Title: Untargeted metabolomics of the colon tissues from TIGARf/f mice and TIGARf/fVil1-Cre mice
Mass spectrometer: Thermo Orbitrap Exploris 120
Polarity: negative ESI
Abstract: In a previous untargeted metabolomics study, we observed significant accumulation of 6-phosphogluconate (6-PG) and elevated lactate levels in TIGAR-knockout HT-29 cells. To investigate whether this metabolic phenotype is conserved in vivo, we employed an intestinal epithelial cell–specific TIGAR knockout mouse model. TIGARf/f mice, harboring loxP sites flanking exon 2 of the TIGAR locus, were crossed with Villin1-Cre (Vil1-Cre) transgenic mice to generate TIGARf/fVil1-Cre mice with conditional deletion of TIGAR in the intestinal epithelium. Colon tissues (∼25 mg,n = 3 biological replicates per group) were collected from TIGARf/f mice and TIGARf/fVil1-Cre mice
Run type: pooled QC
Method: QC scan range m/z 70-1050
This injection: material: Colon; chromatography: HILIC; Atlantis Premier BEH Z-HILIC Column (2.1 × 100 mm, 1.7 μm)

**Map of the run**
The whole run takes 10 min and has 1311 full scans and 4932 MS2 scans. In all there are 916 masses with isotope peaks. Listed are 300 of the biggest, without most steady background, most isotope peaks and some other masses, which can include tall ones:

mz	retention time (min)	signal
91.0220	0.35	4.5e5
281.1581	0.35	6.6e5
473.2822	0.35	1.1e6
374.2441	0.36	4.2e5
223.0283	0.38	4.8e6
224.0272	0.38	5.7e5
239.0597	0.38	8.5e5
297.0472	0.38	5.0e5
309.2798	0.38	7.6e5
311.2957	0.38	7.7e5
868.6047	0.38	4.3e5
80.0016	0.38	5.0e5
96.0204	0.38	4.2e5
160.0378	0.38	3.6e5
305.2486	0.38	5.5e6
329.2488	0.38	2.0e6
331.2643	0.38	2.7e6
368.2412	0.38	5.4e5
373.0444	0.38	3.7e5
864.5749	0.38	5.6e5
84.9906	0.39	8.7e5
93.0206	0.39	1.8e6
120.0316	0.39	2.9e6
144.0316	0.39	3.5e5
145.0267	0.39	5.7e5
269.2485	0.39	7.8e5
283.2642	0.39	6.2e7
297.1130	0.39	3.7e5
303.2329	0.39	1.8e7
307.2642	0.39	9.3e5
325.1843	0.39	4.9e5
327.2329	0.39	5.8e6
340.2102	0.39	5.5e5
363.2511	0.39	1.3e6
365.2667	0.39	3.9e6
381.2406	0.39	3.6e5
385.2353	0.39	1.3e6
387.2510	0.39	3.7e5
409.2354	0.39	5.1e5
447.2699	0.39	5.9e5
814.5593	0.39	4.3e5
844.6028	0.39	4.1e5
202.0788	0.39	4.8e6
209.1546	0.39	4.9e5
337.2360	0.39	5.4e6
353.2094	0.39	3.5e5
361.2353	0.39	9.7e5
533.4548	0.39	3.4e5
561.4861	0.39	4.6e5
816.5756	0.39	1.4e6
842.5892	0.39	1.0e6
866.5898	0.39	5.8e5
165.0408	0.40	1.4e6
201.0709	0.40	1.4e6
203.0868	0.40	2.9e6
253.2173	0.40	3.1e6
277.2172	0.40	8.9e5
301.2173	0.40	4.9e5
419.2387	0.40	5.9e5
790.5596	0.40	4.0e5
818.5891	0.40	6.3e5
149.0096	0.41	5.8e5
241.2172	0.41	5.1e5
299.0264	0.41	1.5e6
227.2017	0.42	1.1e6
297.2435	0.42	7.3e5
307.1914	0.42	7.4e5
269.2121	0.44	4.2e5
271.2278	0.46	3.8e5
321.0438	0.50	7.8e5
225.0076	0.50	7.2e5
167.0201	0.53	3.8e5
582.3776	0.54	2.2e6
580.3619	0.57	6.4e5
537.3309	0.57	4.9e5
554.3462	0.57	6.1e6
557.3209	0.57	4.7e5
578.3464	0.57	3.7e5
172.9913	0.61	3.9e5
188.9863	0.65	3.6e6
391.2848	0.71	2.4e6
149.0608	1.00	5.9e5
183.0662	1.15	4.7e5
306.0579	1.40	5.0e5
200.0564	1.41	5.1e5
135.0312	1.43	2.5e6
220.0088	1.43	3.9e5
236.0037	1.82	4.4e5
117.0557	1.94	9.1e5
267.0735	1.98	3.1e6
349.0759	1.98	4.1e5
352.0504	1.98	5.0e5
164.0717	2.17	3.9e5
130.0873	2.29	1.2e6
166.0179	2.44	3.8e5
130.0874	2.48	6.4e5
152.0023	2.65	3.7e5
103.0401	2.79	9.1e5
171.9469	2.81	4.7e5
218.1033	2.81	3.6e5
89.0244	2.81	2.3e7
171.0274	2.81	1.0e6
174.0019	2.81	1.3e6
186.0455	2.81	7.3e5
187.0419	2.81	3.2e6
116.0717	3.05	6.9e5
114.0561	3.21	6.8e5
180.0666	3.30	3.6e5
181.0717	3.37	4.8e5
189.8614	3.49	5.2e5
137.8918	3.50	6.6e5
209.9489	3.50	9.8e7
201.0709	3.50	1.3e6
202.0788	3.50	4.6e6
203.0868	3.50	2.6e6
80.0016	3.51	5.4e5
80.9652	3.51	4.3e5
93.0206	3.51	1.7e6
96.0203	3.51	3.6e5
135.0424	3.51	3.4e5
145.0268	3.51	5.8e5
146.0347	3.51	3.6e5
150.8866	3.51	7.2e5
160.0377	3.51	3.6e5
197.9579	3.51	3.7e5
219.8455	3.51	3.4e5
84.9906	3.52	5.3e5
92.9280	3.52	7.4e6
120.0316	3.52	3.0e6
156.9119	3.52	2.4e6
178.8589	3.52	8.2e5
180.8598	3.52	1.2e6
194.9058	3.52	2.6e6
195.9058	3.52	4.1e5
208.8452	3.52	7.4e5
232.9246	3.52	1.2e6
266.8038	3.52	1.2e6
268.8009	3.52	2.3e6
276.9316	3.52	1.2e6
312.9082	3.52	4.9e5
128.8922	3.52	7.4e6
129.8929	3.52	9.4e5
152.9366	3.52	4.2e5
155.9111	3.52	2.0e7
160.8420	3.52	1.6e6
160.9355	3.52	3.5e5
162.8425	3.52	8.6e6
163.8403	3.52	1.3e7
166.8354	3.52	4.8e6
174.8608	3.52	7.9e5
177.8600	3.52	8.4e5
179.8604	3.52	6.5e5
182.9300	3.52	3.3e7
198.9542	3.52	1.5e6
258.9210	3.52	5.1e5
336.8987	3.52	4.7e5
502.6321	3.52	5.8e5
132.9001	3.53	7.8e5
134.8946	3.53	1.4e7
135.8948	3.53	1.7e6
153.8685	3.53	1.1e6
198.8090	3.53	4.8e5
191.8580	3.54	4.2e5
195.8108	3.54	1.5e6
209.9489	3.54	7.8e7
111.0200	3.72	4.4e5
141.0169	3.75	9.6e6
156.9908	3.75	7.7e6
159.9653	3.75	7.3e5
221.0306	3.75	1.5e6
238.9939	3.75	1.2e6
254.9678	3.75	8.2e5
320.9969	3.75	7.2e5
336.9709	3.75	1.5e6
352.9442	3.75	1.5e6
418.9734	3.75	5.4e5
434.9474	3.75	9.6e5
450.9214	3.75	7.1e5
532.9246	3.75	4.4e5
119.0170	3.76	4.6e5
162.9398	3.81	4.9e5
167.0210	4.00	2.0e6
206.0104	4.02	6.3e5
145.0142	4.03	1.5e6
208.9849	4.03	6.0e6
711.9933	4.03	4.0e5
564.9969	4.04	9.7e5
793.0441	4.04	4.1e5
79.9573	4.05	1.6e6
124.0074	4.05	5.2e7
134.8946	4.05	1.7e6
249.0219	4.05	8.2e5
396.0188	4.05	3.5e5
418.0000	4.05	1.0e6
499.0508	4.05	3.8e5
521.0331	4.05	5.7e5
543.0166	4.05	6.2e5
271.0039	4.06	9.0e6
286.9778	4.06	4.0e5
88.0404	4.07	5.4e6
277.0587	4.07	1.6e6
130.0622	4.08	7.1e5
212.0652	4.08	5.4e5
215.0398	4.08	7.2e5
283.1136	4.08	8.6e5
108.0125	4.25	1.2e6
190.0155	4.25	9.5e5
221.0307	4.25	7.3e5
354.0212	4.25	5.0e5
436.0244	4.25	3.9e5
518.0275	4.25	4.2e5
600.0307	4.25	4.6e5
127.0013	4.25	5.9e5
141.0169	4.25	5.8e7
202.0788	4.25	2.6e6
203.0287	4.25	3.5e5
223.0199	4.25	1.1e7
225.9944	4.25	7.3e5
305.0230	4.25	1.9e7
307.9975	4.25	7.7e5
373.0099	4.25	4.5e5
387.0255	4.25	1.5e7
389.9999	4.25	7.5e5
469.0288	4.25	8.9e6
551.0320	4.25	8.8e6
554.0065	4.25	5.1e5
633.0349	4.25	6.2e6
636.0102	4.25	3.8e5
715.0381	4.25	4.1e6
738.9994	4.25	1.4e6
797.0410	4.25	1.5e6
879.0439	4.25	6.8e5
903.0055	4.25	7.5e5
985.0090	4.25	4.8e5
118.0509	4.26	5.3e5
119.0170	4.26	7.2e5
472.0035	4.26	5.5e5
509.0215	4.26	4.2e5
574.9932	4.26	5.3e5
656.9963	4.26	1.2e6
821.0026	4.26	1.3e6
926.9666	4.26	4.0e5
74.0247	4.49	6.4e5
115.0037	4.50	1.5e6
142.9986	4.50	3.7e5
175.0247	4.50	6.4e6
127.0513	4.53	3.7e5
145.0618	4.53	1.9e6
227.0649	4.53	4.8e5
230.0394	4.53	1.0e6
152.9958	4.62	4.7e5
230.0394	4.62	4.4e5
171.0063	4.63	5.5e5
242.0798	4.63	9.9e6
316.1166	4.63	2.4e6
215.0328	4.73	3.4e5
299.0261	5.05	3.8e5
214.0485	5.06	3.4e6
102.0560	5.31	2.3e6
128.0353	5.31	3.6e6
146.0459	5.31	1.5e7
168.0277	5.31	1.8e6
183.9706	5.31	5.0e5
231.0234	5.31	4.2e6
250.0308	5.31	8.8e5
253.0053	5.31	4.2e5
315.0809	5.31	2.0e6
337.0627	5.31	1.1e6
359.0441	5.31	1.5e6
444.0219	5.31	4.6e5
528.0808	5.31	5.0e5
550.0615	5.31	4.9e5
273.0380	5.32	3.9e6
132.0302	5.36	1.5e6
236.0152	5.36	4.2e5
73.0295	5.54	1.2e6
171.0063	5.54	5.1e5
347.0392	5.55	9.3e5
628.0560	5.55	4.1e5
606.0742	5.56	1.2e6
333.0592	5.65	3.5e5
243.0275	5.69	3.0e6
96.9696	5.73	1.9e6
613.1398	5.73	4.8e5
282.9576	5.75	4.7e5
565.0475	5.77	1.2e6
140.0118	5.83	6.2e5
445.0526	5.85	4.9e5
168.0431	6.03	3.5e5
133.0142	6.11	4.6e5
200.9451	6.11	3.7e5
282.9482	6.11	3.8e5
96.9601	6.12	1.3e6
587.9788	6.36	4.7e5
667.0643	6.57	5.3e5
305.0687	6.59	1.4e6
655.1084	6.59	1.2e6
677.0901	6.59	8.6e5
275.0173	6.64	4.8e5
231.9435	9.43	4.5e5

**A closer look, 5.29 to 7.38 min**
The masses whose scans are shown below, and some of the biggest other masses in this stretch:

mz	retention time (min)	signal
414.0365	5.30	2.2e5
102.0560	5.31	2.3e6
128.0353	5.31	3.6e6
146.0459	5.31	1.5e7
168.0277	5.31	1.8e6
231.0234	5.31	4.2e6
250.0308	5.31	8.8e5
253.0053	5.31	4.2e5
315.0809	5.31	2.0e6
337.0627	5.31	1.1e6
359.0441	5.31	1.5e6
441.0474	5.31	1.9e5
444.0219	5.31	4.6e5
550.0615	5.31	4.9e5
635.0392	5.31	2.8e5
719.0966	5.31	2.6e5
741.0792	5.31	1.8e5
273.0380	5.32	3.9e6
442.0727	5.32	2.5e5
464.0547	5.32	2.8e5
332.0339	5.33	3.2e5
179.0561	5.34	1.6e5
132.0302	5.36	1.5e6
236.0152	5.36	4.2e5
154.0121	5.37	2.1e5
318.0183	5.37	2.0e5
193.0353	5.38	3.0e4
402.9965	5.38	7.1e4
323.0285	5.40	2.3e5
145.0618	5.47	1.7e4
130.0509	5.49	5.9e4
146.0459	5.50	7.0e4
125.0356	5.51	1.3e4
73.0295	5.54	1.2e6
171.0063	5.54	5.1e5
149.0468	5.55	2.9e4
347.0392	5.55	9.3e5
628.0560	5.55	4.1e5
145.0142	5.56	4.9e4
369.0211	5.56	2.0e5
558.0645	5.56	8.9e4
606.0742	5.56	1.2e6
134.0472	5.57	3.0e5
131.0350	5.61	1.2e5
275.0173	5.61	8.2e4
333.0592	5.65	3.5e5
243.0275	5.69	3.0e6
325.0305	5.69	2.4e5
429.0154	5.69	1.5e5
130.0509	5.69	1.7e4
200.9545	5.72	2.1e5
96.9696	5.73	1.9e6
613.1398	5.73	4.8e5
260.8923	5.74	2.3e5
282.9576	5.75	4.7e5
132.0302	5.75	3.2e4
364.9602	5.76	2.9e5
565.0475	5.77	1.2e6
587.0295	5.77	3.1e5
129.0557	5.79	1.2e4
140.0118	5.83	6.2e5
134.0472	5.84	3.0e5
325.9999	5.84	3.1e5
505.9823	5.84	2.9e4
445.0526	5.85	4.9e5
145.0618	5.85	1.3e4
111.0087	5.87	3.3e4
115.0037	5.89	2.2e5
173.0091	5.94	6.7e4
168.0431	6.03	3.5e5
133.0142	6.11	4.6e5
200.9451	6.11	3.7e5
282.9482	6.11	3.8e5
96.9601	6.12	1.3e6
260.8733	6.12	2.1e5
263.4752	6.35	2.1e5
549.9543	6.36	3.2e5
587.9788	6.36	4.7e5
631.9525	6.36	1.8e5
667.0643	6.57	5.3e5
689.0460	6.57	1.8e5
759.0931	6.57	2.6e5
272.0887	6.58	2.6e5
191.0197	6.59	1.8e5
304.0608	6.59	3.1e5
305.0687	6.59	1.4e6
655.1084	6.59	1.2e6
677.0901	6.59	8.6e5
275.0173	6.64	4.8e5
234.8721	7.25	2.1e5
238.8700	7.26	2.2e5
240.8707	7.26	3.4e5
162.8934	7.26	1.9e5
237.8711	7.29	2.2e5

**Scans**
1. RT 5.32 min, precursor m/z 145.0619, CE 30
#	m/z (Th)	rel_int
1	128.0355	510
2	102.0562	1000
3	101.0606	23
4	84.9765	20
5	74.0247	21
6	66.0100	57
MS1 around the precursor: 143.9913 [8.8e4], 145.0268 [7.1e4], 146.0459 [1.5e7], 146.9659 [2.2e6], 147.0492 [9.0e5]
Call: Likely Glutamine, NC(=O)CCC(N)C(=O)O (C5H10N2O3, [M-H]-). Likely class: Carboxylic acids and derivatives.
Chance of each structure for C5H10N2O3 [M-H]-:
  Glutamine, NC(=O)CCC(N)C(=O)O, p=82%
  something else, p=18%
Peak formulas, by exact mass:
  128.0355 = C5H6NO3- loss of NH3
  102.0562 = C4H8NO2- loss of HNCO

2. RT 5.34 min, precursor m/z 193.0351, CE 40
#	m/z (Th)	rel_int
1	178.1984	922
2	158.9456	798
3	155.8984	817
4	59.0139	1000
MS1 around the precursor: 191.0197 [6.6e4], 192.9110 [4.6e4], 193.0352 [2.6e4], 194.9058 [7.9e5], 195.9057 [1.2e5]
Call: Ion formula probably C6H9O7-. The spectrum may be mixed.

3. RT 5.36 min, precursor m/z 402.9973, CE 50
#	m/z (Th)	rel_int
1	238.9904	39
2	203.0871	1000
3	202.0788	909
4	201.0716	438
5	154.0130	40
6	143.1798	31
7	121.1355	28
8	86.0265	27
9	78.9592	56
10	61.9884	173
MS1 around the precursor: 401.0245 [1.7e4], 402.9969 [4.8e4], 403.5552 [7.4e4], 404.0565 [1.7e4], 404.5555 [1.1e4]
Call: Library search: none. Formula candidates: C22H12BrO3- 0.12. The spectrum may be mixed.

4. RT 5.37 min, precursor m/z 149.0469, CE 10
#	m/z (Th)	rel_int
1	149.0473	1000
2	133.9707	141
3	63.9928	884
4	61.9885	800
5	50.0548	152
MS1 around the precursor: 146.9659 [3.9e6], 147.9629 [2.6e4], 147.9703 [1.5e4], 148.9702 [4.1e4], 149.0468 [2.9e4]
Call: Ion formula probably C6H5N4O-. Some main peaks are unassigned, so the spectrum may be mixed. The spectrum may be mixed.

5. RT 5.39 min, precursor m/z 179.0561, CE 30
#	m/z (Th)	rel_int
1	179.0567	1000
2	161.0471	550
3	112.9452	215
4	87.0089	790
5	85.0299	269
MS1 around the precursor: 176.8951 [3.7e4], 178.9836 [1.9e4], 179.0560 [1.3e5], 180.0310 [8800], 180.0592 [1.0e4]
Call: Likely formula C6H12O6 ([M-H]-, ion C6H11O6-).
Chance of each structure for C6H12O6 [M-H]-:
  myo-Inositol, OC1C(O)C(O)C(O)C(O)C1O, p=37%
  something else, p=63%
Peak formulas, by exact mass:
  179.0567 = precursor
  87.0089 = C3H3O3- loss of C3H8O3
  85.0299 = C4H5O2- loss of C2H6O4

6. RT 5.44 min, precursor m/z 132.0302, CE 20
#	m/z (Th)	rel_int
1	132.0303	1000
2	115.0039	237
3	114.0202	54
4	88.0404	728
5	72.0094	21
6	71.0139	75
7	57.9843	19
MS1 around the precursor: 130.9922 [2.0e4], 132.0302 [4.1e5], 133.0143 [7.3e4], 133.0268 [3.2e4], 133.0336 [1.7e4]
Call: C4H7NO4, seen as [M-H]-; assigned to Aspartic acid, NC(CC(=O)O)C(=O)O. Likely class: Carboxylic acids and derivatives.
Chance of each structure for C4H7NO4 [M-H]-:
  Aspartic acid, NC(CC(=O)O)C(=O)O, p=97%
  something else, p=3%
Peak formulas, by exact mass:
  132.0303 = precursor
  115.0039 = C4H3O4- loss of NH3
  114.0202 = C4H4NO3- loss of H2O
  88.0404 = C3H6NO2- loss of CO2
  71.0139 = C3H3O2- loss of CH3NO2

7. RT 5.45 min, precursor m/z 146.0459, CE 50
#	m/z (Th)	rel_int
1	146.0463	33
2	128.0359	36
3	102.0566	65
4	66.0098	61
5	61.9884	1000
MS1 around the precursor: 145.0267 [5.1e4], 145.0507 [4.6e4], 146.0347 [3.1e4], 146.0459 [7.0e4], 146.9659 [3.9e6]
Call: Composition C5H8NO4-; not identified further.
Peak formulas, by exact mass:
  146.0463 = precursor
  102.0566 = C4H8NO2- loss of CO2

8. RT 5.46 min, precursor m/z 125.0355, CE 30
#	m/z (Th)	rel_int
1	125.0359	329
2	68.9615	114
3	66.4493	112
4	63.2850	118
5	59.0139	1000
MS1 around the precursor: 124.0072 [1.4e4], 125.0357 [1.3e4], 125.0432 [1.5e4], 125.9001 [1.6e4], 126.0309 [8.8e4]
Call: Likely formula C5H6N2O2 ([M-H]-, ion C5H5N2O2-). A better scan would help confirm this. The spectrum may be mixed.
Peak formulas, by exact mass:
  125.0359 = precursor
  59.0139 = C2H3O2- loss of C3H2N2

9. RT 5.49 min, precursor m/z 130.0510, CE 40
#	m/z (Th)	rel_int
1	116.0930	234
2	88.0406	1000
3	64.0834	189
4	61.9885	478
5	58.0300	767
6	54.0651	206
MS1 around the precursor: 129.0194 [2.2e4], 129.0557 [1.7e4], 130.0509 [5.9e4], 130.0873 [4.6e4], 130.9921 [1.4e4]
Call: Composition C5H8NO3-; not identified further. Likely class: Carboxylic acids and derivatives.
Peak formulas, by exact mass:
  88.0406 = C3H6NO2- loss of C2H2O
  58.0300 = C2H4NO- loss of C3H4O2

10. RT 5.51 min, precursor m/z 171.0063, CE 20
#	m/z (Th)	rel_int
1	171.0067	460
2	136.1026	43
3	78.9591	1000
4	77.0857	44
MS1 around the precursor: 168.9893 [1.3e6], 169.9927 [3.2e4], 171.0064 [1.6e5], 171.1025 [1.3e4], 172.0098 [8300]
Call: Likely formula C3H9O6P ([M-H]-, ion C3H8O6P-).
Chance of each structure for C3H9O6P [M-H]-:
  Glycerol 3-phosphate, O=P(O)(O)OCC(O)CO, p=35%
  Glycerol 2-phosphate, O=P(O)(O)OC(CO)CO, p=7%
  something else, p=58%
Peak formulas, by exact mass:
  171.0067 = precursor
  78.9591 = O3P- loss of C3H8O3

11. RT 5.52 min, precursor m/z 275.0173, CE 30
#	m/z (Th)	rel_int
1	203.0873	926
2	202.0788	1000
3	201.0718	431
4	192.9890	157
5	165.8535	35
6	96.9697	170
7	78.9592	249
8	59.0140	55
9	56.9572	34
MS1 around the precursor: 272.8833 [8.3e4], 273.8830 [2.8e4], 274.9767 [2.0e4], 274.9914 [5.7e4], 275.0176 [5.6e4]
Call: Composition C6H12O10P-; not identified further. Some main peaks are unassigned, so the spectrum may be mixed. The spectrum may be mixed.

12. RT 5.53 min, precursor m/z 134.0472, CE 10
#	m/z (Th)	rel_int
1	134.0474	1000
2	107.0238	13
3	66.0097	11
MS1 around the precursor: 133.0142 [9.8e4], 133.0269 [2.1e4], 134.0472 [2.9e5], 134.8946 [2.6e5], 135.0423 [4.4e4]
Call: Composition C5H4N5-; not identified further.

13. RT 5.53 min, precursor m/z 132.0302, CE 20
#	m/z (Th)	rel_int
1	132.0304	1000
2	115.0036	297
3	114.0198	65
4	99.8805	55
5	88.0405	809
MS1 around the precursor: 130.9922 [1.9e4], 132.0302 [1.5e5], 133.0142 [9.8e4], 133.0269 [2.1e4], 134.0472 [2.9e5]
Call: C4H7NO4, seen as [M-H]-; assigned to Aspartic acid, NC(CC(=O)O)C(=O)O.
Chance of each structure for C4H7NO4 [M-H]-:
  Aspartic acid, NC(CC(=O)O)C(=O)O, p=96%
  something else, p=4%
Peak formulas, by exact mass:
  132.0304 = precursor
  115.0036 = C4H3O4- loss of NH3
  114.0198 = C4H4NO3- loss of H2O
  88.0405 = C3H6NO2- loss of CO2

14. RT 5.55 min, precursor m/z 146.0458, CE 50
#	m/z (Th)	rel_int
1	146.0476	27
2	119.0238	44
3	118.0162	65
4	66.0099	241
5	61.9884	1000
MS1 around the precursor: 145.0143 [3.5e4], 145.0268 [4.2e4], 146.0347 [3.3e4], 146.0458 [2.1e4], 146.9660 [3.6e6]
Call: Composition C5H8NO4-; not identified further.

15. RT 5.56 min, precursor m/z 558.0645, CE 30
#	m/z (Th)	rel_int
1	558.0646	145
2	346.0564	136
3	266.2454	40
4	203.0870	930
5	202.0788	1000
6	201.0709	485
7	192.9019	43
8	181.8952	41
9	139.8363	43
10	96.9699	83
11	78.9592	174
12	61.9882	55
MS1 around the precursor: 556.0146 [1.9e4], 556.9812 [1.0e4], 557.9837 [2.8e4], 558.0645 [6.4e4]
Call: Ion formula probably C15H22N5O14P2-.
Chance of each structure for C15H23N5O14P2 [M-H]-:
  Adenosine 5'-diphosphoribose, Nc1ncnc2c1ncn2C1OC(COP(=O)(O)OP(=O)(O)OCC2OC(O)C(O)C2O)C(O)C1O, p=29%
  1-(5-phospho-ribosyl)-5'-AMP, N=c1c2ncn(C3OC(COP(=O)(O)O)C(O)C3O)c2ncn1C1OC(COP(=O)(O)O)C(O)C1O, p=4%
  something else, p=67%
Peak formulas, by exact mass:
  558.0646 = precursor
  346.0564 = C10H13N5O7P-
  96.9699 = H2O4P-
  78.9592 = O3P-

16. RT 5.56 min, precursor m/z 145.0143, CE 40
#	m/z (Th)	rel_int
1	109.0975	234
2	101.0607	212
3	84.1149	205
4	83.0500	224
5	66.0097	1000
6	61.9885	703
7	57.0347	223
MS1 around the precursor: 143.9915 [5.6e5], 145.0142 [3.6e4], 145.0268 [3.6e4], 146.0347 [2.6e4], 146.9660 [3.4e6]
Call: Ion formula probably C5H5O5-. The spectrum may be mixed.

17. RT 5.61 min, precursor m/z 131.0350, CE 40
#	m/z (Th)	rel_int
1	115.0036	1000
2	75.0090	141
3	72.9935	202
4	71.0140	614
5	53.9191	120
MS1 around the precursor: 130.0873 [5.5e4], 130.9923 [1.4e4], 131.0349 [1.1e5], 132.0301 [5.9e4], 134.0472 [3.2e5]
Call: Composition C5H7O4-; not identified further.
Peak formulas, by exact mass:
  115.0036 = C4H3O4- loss of CH4
  75.0090 = C2H3O3- loss of C3H4O
  72.9935 = C2HO3- loss of C3H6O
  71.0140 = C3H3O2- loss of C2H4O2

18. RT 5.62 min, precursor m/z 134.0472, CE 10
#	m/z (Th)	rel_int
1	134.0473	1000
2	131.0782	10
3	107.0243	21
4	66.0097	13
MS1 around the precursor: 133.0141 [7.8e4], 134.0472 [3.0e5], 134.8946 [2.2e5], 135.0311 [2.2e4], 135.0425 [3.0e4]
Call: Composition C5H4N5-; not identified further.

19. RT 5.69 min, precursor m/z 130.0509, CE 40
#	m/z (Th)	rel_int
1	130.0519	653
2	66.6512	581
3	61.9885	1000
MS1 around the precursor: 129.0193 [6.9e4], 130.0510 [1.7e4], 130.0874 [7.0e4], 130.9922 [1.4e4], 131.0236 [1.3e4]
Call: Composition C5H8NO3-; not identified further. Likely class: Carboxylic acids and derivatives. A better scan would help confirm this. The spectrum may be mixed.

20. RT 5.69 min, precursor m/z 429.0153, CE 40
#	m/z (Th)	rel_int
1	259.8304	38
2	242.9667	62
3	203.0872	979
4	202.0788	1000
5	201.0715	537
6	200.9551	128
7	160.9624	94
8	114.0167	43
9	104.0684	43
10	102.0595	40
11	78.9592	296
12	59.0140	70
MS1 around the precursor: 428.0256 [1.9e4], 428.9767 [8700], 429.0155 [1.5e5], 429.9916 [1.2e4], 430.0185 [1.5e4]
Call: Reads as copper adduct ion (CuC13H20NO9S-).

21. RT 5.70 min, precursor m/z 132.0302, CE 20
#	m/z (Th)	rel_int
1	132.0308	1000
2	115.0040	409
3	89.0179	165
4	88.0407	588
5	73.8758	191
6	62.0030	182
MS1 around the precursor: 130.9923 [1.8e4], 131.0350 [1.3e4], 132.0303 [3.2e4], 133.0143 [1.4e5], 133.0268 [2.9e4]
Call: Composition C4H6NO4-; not identified further.
Peak formulas, by exact mass:
  132.0308 = precursor
  115.0040 = C4H3O4- loss of NH3
  88.0407 = C3H6NO2- loss of CO2

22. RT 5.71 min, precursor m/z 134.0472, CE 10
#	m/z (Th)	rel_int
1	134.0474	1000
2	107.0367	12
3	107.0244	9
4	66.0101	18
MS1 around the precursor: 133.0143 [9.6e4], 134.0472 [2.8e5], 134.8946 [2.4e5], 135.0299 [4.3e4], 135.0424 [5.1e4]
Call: Composition C5H4N5-; not identified further.
Peak formulas, by exact mass:
  134.0474 = precursor
  107.0367 = C4H3N4- loss of HCN

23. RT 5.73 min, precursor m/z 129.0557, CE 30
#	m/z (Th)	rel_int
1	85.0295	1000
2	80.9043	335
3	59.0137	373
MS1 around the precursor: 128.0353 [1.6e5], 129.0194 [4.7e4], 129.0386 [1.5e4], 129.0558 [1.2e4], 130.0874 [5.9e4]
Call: Likely formula C6H10O3 ([M-H]-, ion C6H9O3-).
Chance of each structure for C6H10O3 [M-H]-:
  2-Oxohexanoic acid, CCCCC(=O)C(=O)O, p=32%
  6-methyl-3,6-dihydro-2H-pyran-2,3-diol, CC1C=CC(O)C(O)O1, p=4%
  (Hydroxyethyl)methacrylate, C=C(C)C(=O)OCCO, p=3%
  something else, p=61%
Peak formulas, by exact mass:
  85.0295 = C4H5O2- loss of C2H4O
  59.0137 = C2H3O2- loss of C4H6O

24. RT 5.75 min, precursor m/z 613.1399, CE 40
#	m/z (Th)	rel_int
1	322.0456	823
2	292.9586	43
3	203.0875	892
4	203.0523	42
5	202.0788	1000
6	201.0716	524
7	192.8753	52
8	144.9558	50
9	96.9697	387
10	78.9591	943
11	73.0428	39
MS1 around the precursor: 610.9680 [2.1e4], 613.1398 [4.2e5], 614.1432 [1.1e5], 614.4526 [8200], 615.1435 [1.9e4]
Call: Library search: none. Formula candidates: C20H30N4O16P- 0.53. If right, neutral C20H31N4O16P, [M-H]-. If C20H30N4O16P-: assigned ions: 322.0456 C9H13N3O8P-, 203.0523 C3H11N2O8-, 96.9697 H2O4P-, 78.9591 O3P-.

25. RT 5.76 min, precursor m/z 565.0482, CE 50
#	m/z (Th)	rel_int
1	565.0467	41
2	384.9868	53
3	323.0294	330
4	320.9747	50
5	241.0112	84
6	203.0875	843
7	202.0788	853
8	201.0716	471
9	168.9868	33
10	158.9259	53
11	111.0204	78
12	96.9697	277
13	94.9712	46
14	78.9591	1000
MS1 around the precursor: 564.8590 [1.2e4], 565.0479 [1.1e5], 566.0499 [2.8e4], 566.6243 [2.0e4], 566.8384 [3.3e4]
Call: [M-H]- of C15H24N2O17P2; probably Uridine diphosphate glucose, O=c1nc(O)ccn1C1OC(COP(=O)(O)OP(=O)(O)OC2OC(CO)C(O)C(O)C2O)C(O)C1O or a near isomer. Likely class: Pyrimidine nucleotides.
Peak formulas, by exact mass:
  565.0467 = precursor
  323.0294 = C9H12N2O9P-
  111.0204 = C4H3N2O2-
  96.9697 = H2O4P-
  78.9591 = O3P-

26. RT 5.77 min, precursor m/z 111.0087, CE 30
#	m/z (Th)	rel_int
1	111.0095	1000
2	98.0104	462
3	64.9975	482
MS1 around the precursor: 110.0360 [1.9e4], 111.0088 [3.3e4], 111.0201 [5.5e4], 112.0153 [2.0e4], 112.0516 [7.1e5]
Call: Composition C5H3O3-; not identified further. Possibly formed in the source. The spectrum may be mixed.

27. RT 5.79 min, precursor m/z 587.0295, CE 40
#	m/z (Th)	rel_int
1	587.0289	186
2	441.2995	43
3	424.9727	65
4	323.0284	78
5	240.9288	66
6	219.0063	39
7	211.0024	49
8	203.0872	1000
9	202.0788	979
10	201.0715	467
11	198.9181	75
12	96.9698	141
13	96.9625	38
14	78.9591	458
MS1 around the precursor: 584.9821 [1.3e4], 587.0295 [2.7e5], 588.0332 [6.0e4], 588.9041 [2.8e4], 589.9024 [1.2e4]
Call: Elutes with scan 25, and together they fit one molecule, C15H24N2O17P2, as [M-H]- there and [M+Na-2H]- here. Tentatively Uridine diphosphate glucose, O=c1nc(O)ccn1C1OC(COP(=O)(O)OP(=O)(O)OC2OC(CO)C(O)C(O)C2O)C(O)C1O or a related isomer (C15H24N2O17P2, [M+Na-2H]-). Another ion of the same compound would help confirm this.
Peak formulas, by exact mass:
  587.0289 = precursor
  240.9288 = C2H4NaO8P2-
  96.9698 = H2O4P-
  78.9591 = O3P-

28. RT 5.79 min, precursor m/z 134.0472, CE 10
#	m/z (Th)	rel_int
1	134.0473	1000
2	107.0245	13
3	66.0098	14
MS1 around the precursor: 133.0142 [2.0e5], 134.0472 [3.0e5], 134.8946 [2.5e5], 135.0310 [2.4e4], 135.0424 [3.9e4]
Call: Composition C5H4N5-; not identified further.

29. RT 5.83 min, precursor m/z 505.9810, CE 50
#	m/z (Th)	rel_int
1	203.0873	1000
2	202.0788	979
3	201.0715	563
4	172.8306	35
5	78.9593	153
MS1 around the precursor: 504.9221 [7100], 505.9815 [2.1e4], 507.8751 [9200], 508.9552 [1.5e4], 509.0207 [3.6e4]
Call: Reads as copper adduct ion (CuC17H16N2O10Cl-).

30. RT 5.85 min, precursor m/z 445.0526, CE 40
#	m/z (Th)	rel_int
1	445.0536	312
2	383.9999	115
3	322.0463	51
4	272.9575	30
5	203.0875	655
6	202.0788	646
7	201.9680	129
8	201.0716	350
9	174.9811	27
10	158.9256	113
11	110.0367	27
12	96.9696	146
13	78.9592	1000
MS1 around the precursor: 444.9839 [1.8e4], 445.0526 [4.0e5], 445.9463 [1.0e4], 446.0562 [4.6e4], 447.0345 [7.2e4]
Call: Tentatively Cdp-ethanolamine, NCCOP(=O)(O)OP(=O)(O)OCC1OC(n2ccc(N)nc2=O)C(O)C1O or a related isomer (C11H20N4O11P2, [M-H]-). Likely class: Pyrimidine nucleotides.
Chance of each structure for C11H20N4O11P2 [M-H]-:
  Cdp-ethanolamine, NCCOP(=O)(O)OP(=O)(O)OCC1OC(n2ccc(N)nc2=O)C(O)C1O, p=33%
  something else, p=67%
Peak formulas, by exact mass:
  445.0536 = precursor
  383.9999 = C9H12N3O10P2- loss of C2H7NO
  201.9680 = C2H6NO6P2-
  96.9696 = H2O4P-
  78.9592 = O3P-

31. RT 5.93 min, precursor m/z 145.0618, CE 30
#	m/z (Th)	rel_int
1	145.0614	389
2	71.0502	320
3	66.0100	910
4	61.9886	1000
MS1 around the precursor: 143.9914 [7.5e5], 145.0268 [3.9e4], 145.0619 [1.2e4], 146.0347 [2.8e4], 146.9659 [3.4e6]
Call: Composition C5H9N2O3-; not identified further.
Peak formulas, by exact mass:
  145.0614 = precursor
  71.0502 = C4H7O- loss of CH2N2O2

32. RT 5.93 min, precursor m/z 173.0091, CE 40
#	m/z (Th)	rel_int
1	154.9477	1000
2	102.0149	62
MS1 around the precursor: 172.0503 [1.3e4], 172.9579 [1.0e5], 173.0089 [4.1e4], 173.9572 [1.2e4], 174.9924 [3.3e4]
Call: Composition C6H5O6-; not identified further. Another ion of the same compound would help confirm this. Some main peaks are unassigned, so the spectrum may be mixed. The spectrum may be mixed.

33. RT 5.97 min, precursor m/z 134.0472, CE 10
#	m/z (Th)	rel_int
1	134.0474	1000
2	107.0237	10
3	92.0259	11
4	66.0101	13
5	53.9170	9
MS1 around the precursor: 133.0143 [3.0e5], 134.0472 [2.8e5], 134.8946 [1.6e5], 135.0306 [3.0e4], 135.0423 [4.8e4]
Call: Composition C5H4N5-; not identified further.
Peak formulas, by exact mass:
  134.0474 = precursor
  92.0259 = C4H2N3- loss of CH2N2

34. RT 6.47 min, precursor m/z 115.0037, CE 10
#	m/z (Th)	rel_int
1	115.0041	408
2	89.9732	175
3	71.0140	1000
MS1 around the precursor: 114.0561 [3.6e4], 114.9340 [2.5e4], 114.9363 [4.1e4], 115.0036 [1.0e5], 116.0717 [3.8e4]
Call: Likely formula C4H4O4 ([M-H]-, ion C4H3O4-).
Chance of each structure for C4H4O4 [M-H]-:
  Fumaric acid, O=C(O)C=CC(=O)O, p=22%
  3-hydroxy-4-oxobut-2-enoic acid, O=CC(O)=CC(=O)O, p=5%
  something else, p=73%
Peak formulas, by exact mass:
  115.0041 = precursor
  71.0140 = C3H3O2- loss of CO2

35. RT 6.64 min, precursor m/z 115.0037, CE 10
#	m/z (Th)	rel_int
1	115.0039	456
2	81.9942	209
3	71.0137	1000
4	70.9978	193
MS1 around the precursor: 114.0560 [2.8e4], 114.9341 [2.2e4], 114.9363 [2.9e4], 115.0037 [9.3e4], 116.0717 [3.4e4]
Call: Likely formula C4H4O4 ([M-H]-, ion C4H3O4-).
Chance of each structure for C4H4O4 [M-H]-:
  Fumaric acid, O=C(O)C=CC(=O)O, p=43%
  3-hydroxy-4-oxobut-2-enoic acid, O=CC(O)=CC(=O)O, p=4%
  2-methyl-3-oxooxirane-2-carboxylic acid, CC1(C(=O)O)OC1=O, p=4%
  something else, p=49%
Peak formulas, by exact mass:
  115.0039 = precursor
  71.0137 = C3H3O2- loss of CO2

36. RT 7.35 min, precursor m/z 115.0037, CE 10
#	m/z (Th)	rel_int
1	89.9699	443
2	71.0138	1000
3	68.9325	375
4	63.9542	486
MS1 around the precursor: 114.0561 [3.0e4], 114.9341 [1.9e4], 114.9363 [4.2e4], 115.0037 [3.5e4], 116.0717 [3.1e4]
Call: Likely formula C4H4O4 ([M-H]-, ion C4H3O4-). The spectrum may be mixed.

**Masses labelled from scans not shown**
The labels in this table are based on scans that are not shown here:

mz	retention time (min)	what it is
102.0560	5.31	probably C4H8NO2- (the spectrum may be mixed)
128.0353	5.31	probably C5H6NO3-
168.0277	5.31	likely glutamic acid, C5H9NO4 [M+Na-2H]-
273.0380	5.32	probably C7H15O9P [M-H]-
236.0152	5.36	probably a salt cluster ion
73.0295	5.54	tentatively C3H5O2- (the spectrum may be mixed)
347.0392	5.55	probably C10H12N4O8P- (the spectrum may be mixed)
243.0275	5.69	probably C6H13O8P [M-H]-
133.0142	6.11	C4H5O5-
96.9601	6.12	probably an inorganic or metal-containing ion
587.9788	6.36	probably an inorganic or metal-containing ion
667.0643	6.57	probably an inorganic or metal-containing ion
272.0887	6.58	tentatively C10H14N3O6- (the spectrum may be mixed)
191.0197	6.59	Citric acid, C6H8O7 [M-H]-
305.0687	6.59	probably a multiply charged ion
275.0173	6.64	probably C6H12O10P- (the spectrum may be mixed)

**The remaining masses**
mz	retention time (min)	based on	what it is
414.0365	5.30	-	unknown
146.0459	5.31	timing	probably [M-H]- of the molecule that gives 168.0277 (likely glutamic acid)
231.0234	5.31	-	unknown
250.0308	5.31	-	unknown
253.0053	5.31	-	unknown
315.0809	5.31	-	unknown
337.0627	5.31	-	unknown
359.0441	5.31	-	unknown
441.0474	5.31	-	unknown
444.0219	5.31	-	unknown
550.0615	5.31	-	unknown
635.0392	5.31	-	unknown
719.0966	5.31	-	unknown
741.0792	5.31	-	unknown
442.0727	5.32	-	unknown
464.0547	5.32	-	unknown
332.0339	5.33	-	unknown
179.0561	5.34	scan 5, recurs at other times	probably C6H12O6 [M-H]- (perhaps background, or a peak's tail)
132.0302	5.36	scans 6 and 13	Aspartic acid, C4H7NO4 [M-H]-
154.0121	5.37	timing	probably [M+Na-2H]- of the molecule that gives 132.0302 (Aspartic acid)
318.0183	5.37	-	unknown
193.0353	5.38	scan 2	tentatively C6H9O7- (the spectrum may be mixed)
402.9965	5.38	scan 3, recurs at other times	unknown (perhaps background, or a peak's tail)
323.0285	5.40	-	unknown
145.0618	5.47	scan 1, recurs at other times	likely Glutamine, C5H10N2O3 [M-H]- (perhaps background, or a peak's tail)
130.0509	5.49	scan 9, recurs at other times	C5H8NO3- (perhaps background, or a peak's tail)
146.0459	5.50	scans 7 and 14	C5H8NO4-
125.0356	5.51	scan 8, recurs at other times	probably C5H6N2O2 [M-H]- (the spectrum may be mixed) (perhaps background, or a peak's tail)
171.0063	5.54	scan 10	probably C3H9O6P [M-H]-
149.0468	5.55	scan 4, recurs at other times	tentatively C6H5N4O- (the spectrum may be mixed) (perhaps background, or a peak's tail)
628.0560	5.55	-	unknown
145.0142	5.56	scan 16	tentatively C5H5O5- (the spectrum may be mixed)
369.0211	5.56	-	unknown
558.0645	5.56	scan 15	tentatively C15H22N5O14P2-
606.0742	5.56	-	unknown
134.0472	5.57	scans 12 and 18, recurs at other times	C5H4N5- (perhaps background, or a peak's tail)
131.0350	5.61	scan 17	C5H7O4-
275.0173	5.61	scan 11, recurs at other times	probably C6H12O10P- (the spectrum may be mixed) (perhaps background, or a peak's tail)
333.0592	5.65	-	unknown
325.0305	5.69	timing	probably [M-H+CH3COONa]- of the molecule that gives 243.0275 (C6H13O8P)
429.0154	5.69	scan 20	probably a copper adduct ion
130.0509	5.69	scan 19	probably C5H8NO3- (the spectrum may be mixed)
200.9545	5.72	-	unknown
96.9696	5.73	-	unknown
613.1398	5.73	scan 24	unknown
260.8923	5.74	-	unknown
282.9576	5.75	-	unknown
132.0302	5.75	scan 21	C4H6NO4-
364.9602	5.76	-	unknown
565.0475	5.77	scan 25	likely Uridine diphosphate glucose or an isomer, C15H24N2O17P2 [M-H]-
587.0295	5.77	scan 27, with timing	probably [M+Na-2H]- of the molecule that gives 565.0475 (likely Uridine diphosphate glucose or an isomer)
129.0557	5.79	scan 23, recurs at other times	probably C6H10O3 [M-H]- (perhaps background, or a peak's tail)
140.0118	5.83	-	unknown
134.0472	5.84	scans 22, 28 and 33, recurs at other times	C5H4N5- (perhaps background, or a peak's tail)
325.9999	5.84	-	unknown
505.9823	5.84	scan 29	probably a copper adduct ion
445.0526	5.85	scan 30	tentatively Cdp-ethanolamine or an isomer, C11H20N4O11P2 [M-H]-
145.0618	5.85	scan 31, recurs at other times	C5H9N2O3- (perhaps background, or a peak's tail)
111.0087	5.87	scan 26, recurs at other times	probably C5H3O3- (the spectrum may be mixed) (perhaps background, or a peak's tail)
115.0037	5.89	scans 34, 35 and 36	probably C4H4O4 [M-H]-
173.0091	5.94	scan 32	probably C6H5O6- (the spectrum may be mixed)
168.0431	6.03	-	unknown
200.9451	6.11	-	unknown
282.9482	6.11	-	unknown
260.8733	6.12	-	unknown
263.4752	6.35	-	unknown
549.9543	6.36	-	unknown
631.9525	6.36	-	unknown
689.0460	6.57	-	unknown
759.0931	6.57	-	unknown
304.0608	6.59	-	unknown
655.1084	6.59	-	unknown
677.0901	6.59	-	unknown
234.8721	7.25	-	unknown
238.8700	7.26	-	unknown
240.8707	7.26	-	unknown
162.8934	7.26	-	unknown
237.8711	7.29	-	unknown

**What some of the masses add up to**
- At 5.31 min, 2 masses probably come from one molecule, likely glutamic acid (C5H9NO4): 168.0277 [M+Na-2H]- and 146.0459 [M-H]-.
- At 5.36 min, 2 masses probably come from one molecule, Aspartic acid (C4H7NO4): 132.0302 [M-H]- and 154.0121 [M+Na-2H]-.
- At 5.69 min, 2 masses probably come from one molecule, C6H13O8P: 243.0275 [M-H]- and 325.0305 [M-H+CH3COONa]-.
- At 5.77 min, 2 masses probably come from one molecule, likely Uridine diphosphate glucose or an isomer (C15H24N2O17P2): 565.0475 [M-H]- and 587.0295 [M+Na-2H]-.